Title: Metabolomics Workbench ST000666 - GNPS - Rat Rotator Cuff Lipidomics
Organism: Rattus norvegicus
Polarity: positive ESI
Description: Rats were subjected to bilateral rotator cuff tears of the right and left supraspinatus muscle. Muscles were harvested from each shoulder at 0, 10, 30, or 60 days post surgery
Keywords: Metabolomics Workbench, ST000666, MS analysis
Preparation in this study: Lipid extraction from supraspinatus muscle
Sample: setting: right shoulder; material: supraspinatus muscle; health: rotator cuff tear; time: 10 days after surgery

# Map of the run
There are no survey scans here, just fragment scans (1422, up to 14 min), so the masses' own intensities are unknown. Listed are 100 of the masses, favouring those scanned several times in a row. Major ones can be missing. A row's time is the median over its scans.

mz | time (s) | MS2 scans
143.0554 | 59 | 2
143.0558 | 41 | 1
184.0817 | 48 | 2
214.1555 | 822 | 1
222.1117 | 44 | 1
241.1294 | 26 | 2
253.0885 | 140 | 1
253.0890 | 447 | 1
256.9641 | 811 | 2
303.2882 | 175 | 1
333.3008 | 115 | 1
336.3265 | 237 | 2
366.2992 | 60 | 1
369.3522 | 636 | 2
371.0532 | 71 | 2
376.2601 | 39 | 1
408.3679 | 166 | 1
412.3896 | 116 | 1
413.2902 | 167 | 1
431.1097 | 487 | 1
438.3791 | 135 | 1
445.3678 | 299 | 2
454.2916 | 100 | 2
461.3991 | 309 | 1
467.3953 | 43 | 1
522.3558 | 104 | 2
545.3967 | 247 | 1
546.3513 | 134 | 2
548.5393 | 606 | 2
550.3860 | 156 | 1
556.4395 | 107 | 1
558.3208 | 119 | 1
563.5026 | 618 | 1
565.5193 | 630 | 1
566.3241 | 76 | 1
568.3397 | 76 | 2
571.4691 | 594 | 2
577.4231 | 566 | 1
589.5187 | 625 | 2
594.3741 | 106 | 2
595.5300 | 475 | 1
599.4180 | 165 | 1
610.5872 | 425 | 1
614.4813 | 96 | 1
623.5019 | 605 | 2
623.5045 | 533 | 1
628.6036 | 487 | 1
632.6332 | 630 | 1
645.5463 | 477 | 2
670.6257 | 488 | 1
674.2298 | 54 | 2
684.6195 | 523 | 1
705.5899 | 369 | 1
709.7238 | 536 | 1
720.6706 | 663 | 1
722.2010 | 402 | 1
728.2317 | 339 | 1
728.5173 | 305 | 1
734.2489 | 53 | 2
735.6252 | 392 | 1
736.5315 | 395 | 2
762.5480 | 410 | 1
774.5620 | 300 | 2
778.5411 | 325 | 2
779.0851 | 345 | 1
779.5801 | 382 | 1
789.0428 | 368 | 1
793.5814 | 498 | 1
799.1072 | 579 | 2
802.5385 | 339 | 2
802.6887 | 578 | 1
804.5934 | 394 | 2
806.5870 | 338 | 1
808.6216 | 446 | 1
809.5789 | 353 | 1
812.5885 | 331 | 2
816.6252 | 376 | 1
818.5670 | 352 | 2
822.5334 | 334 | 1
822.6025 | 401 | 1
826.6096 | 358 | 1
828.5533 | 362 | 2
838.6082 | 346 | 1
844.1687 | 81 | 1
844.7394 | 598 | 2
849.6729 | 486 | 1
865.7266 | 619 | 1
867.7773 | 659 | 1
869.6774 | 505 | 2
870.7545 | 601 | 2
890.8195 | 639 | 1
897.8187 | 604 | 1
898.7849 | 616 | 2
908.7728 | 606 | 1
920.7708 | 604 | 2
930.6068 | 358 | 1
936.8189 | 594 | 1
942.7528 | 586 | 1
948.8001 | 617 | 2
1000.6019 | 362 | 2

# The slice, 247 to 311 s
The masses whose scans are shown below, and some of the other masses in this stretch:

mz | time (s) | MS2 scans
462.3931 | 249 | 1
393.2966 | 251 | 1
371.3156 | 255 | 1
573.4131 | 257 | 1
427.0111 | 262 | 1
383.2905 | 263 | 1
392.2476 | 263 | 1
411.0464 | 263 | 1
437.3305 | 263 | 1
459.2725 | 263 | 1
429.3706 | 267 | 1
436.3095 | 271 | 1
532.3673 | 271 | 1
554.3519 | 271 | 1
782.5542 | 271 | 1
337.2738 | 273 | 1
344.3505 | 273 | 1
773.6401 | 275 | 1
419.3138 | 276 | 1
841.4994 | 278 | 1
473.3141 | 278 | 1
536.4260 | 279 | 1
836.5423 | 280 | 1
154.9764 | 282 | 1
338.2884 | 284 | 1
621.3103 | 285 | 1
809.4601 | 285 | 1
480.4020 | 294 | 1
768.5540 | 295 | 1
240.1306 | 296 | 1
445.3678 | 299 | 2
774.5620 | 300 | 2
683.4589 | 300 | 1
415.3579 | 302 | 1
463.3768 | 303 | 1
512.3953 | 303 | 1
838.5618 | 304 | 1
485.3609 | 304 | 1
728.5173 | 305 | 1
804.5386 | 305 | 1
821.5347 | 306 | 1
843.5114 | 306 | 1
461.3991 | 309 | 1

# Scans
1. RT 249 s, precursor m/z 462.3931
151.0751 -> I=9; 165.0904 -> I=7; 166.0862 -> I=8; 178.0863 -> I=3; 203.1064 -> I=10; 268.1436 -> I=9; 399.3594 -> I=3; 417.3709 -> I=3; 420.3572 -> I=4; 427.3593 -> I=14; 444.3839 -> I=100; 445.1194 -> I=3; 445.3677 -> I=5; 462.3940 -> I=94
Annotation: Best ion formula, uncertain: C29H52NO3+. Confidence 0.67.
Peaks:
- m/z 151.0751 C9H11O2+
- m/z 165.0904 C10H13O2+
- m/z 166.0862 C9H12NO2+
- m/z 203.1064 C13H15O2+
- m/z 427.3593 C29H47O2+ (loss of H2O + NH3)
- m/z 444.3839 C29H50NO2+ (loss of H2O)
- m/z 445.3677 C29H49O3+ (loss of NH3)
- m/z 462.3940 C29H52NO3+ (precursor)

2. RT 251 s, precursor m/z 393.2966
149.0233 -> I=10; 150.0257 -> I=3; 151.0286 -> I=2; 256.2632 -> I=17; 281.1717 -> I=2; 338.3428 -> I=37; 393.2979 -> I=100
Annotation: The ion is C22H42NaO4+. Another ion of the same compound would help confirm this.

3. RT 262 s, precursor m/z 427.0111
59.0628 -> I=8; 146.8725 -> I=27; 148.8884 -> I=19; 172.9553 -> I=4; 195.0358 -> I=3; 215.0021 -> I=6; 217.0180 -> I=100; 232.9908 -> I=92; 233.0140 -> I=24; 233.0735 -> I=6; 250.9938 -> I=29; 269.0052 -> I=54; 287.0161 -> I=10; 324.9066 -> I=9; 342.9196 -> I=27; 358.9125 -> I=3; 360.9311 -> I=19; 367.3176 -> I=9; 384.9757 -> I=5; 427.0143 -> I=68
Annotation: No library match. Tentative formulas, best first: C12H15N2O11S2+ 0.20; C15H18KO8P2+ 0.10.

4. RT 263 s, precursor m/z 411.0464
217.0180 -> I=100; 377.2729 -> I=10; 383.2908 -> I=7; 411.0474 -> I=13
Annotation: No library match. Tentative formulas, best first: C10H21O13P2+ 0.12.

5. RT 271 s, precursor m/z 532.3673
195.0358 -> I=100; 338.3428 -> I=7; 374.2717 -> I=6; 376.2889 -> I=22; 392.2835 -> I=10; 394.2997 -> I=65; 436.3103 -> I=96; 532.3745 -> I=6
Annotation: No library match. Tentative formulas, best first: C28H54NO6S+ 0.40.

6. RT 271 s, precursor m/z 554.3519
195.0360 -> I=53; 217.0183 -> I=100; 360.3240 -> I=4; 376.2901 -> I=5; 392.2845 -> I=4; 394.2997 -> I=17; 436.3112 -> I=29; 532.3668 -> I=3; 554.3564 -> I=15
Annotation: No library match. Tentative formulas, best first: C30H52NO6S+ 0.37.

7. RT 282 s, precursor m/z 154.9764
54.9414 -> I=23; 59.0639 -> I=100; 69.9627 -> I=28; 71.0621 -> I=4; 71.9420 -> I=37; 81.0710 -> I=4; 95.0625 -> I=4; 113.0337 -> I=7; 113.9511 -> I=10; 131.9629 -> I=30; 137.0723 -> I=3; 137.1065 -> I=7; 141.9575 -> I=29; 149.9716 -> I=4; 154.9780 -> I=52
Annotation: Likely inorganic or metal-containing ion. Confidence 0.80.

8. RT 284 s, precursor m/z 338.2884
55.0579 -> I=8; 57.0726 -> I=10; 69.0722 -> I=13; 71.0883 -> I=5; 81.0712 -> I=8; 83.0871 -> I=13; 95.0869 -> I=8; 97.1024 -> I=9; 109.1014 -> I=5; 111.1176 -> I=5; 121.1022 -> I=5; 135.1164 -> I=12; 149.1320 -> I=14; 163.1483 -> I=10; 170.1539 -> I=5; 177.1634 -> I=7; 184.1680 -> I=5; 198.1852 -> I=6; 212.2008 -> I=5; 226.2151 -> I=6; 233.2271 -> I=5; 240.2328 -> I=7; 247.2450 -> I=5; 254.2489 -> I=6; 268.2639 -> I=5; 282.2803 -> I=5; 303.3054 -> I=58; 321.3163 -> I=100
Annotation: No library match. No confident formula. Small ions: 163.1483 C12H19+, 149.1320 C11H17+, 135.1164 C10H15+, 121.1022 C9H13+, 109.1014 C8H13+.

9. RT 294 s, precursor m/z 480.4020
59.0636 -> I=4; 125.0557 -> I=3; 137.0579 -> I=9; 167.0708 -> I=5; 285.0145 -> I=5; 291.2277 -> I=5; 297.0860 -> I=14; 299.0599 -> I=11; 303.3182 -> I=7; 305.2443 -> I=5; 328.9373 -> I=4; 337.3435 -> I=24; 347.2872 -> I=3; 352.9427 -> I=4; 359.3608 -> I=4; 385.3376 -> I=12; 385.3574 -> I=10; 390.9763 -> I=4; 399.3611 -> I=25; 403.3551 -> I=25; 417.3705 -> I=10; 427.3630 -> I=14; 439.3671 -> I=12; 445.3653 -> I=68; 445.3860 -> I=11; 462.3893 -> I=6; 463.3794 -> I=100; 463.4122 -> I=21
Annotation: C29H54NO4+; most likely C29H50O4 as [M+NH4]+. No structure assigned. Confidence 0.92.
Peaks:
- m/z 167.0708 C9H11O3+
- m/z 399.3611 C28H47O+
- m/z 403.3551 C27H47O2+ (loss of C2H7NO2)
- m/z 417.3705 C28H49O2+ (loss of CH5NO2)
- m/z 445.3653 C29H49O3+ (loss of H2O + NH3)
- m/z 463.3794 C29H51O4+ (loss of NH3)
Candidates for C29H50O4 [M+NH4]+, with the chance of each:
- Alpha-Tocospiro A, CC(=O)C1(O)C(C)=C(C)C(=O)C12CCC(C)(CCCC(C)CCCC(C)CCCC(C)C)O2: 0.11
- CC(=O)C12OC(C)(CCCC(C)CCCC(C)CCCC(C)C)CCC1(O)C(=O)C(C)=C2C: 0.07
- other: 0.82

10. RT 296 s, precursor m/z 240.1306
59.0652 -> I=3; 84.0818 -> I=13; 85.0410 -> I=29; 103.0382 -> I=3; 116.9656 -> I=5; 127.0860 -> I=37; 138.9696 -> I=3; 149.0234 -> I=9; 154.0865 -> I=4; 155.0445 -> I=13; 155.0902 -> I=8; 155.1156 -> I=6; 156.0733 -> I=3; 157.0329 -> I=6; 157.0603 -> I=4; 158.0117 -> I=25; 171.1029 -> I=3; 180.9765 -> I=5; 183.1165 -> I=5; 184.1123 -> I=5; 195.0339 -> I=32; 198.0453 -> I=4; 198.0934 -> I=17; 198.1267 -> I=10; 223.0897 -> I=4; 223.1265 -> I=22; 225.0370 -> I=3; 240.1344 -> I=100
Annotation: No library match. No confident formula. Small ions: 103.0382 C4H7O3+.

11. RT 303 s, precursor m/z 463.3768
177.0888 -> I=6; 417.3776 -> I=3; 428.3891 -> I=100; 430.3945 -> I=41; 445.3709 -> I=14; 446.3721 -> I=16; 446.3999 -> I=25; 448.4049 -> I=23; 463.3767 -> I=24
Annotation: The ion is C29H51O4+. This scan alone may not settle the call. Much of the strong signal is not assigned to this ion.

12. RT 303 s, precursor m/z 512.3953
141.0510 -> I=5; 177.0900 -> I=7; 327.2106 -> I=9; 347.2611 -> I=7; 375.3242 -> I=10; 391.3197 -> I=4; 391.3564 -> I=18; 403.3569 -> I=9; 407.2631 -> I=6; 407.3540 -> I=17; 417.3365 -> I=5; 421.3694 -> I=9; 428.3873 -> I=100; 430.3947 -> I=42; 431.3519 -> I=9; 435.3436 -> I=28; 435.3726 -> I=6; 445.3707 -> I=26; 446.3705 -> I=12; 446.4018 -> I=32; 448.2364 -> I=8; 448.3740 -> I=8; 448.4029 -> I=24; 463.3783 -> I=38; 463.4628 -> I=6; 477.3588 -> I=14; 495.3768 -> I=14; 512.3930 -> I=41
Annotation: The ion is C29H54NO6+. This scan alone may not settle the call.

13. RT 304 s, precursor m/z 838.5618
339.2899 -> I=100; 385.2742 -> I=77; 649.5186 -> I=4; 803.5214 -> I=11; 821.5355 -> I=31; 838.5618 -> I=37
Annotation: Best ion formula, uncertain: C46H81NO10P+.
Peaks:
- m/z 339.2899 C21H39O3+
- m/z 803.5214 C46H76O9P+ (loss of H2O + NH3)
- m/z 821.5355 C46H78O10P+ (loss of NH3)
- m/z 838.5618 C46H81NO10P+ (precursor)

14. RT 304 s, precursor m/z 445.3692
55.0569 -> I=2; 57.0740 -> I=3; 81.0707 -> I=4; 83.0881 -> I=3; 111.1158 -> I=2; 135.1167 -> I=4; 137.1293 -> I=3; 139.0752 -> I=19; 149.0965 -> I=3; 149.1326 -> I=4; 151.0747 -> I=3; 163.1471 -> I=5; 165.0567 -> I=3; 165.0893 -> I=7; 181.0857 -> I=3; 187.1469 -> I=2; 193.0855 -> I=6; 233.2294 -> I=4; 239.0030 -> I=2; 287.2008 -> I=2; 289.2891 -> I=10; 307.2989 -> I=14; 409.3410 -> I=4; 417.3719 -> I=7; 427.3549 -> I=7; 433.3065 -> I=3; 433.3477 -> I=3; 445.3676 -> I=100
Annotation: The ion is C29H49O3+. Confidence 0.98.
Peaks:
- m/z 81.0707 C6H9+
- m/z 111.1158 C8H15+
- m/z 135.1167 C10H15+
- m/z 139.0752 C8H11O2+
- m/z 149.0965 C10H13O+
- m/z 149.1326 C11H17+
- m/z 151.0747 C9H11O2+
- m/z 181.0857 C10H13O3+
- m/z 193.0855 C11H13O3+
- m/z 287.2008 C19H27O2+ (loss of C10H22O)
- m/z 289.2891 C21H37+ (loss of C8H12O3)
- m/z 307.2989 C21H39O+ (loss of C8H10O2)
- m/z 417.3719 C28H49O2+ (loss of CO)
- m/z 427.3549 C29H47O2+ (loss of H2O)
- m/z 445.3676 C29H49O3+ (precursor)

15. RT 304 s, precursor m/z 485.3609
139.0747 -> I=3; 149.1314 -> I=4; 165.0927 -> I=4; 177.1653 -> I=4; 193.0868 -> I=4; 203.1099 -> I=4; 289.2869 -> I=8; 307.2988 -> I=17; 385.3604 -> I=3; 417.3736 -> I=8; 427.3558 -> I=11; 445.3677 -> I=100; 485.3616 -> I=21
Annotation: C29H50NaO4+; most likely C29H50O4 as [M+Na]+. No structure assigned. Another ion of the same compound would help confirm this. Confidence 0.77.
Peaks:
- m/z 193.0868 C11H13O3+
- m/z 417.3736 C28H49O2+ (loss of CHNaO2)
- m/z 485.3616 C29H50NaO4+ (precursor)

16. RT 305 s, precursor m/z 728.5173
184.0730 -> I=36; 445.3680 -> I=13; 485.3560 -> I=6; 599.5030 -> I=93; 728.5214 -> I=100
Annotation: Best ion formula, uncertain: C40H75NO8P+. This scan alone may not settle the call. Confidence 0.69.
Peaks:
- m/z 184.0730 C5H15NO4P+
- m/z 445.3680 C29H49O3+
- m/z 599.5030 C39H67O4+
- m/z 728.5214 C40H75NO8P+ (precursor)

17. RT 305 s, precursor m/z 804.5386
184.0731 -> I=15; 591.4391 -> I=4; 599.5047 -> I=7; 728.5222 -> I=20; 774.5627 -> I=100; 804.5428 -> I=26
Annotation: Best ion formula, uncertain: C46H77NO8P+. The selected precursor is its M+2 isotope peak.

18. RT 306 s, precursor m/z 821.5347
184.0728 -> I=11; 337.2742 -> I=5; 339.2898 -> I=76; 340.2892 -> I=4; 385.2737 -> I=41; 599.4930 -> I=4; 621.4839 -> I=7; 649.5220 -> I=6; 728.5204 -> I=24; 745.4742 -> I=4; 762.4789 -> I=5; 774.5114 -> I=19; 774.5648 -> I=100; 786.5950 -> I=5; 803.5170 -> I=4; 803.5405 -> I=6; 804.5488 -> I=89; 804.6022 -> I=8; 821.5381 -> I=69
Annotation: Best ion formula, uncertain: C46H78O10P+.

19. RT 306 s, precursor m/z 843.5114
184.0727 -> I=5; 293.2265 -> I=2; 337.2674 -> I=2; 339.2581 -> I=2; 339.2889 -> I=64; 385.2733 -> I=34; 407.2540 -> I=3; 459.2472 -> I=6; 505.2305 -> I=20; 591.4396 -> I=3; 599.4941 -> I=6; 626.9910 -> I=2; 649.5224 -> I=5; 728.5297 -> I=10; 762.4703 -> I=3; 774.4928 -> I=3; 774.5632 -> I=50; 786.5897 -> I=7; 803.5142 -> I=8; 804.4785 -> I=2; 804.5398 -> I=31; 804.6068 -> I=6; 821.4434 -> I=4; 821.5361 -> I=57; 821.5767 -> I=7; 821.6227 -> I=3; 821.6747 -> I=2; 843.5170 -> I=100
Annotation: Best ion formula, uncertain: C46H77NaO10P+. This scan alone may not settle the call.

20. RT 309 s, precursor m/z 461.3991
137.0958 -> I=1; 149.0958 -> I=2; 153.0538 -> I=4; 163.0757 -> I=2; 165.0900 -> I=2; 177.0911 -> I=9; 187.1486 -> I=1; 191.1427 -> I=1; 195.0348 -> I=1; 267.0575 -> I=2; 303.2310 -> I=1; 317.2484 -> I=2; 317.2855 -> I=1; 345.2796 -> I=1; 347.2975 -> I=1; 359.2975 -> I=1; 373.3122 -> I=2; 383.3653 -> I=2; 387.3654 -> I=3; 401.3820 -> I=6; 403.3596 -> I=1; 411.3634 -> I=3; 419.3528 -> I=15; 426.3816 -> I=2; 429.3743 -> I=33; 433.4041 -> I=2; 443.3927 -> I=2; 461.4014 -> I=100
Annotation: C30H53O3+; most likely C30H52O3 as [M+H]+. No structure assigned. Confidence 0.81.
Peaks:
- m/z 137.0958 C9H13O+
- m/z 149.0958 C10H13O+
- m/z 153.0538 C8H9O3+
- m/z 163.0757 C10H11O2+
- m/z 165.0900 C10H13O2+
- m/z 177.0911 C11H13O2+
- m/z 191.1427 C13H19O+
- m/z 317.2484 C21H33O2+ (loss of C9H20O)
- m/z 373.3122 C25H41O2+ (loss of C5H12O)
- m/z 383.3653 C28H47+ (loss of C2H6O3)
- m/z 411.3634 C29H47O+
- m/z 419.3528 C27H47O3+ (loss of C3H6)
- m/z 429.3743 C29H49O2+ (loss of CH4O)
- m/z 433.4041 C29H53O2+ (loss of CO)
- m/z 461.4014 C30H53O3+ (precursor)
Candidates for C30H52O3 [M+H]+, with the chance of each:
- COC1Cc2c(C)c(O)c(C)c(C)c2OC1(C)CCCC(C)CCCC(C)CCCC(C)C: 0.08
- COC(C)(CCCC(C)CCCC(C)CCCC(C)C)CCC1=C(C)C(=O)C(C)=C(C)C1=O: 0.07
- COCc1c(C)c(C)c(O)c2c1OC(C)(CCCC(C)CCCC(C)CCCC(C)C)CC2: 0.06
- COC12OC(C)(CCCC(C)CCCC(C)CCCC(C)C)CCC1=C(C)C(=O)C(C)=C2C: 0.06
- COCc1c(C)c2c(c(C)c1O)CCC(C)(CCCC(C)CCCC(C)CCCC(C)C)O2: 0.04
- other: 0.69

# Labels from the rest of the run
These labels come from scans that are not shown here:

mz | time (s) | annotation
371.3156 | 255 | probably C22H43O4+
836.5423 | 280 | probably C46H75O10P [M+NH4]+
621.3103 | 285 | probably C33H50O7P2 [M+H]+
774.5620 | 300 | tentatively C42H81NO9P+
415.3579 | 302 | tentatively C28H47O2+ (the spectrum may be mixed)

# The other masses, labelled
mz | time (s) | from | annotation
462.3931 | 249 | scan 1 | tentatively C29H52NO3+
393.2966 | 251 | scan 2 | probably C22H42NaO4+
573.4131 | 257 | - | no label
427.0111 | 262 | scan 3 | no label
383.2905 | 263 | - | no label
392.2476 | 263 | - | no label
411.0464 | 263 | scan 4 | no label
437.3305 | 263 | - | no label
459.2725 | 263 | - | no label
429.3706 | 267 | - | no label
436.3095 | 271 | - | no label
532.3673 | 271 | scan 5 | no label
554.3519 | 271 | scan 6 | no label
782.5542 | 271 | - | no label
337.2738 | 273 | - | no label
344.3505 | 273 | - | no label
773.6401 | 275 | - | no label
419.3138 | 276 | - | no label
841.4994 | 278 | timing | probably [M+Na]+ of the molecule that gives 836.5423 (C46H75O10P)
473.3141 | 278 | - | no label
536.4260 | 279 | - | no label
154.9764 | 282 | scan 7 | probably an inorganic or metal-containing ion
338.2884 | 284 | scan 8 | no label
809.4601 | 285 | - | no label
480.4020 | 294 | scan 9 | probably C29H50O4 [M+NH4]+
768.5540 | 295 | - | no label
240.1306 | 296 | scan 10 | no label
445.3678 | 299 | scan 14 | C29H49O3+
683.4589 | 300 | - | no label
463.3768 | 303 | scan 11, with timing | probably [M+H]+ of the molecule that gives 485.3609 (C29H50O4)
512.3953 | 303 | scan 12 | probably C29H54NO6+
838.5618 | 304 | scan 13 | tentatively C46H81NO10P+
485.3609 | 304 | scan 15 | probably C29H50O4 [M+Na]+
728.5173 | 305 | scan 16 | tentatively C40H75NO8P+
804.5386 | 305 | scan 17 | perhaps an isotope peak of C46H77NO8P+
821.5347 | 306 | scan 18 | tentatively C46H78O10P+
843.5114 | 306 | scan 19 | tentatively C46H77NaO10P+
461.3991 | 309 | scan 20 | probably C30H52O3 [M+H]+

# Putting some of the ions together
- At 280 s, 2 masses probably come from one molecule, C46H75O10P: 836.5423 [M+NH4]+ and 841.4994 [M+Na]+.
- At 304 s, 2 masses probably come from one molecule, C29H50O4: 485.3609 [M+Na]+ and 463.3768 [M+H]+.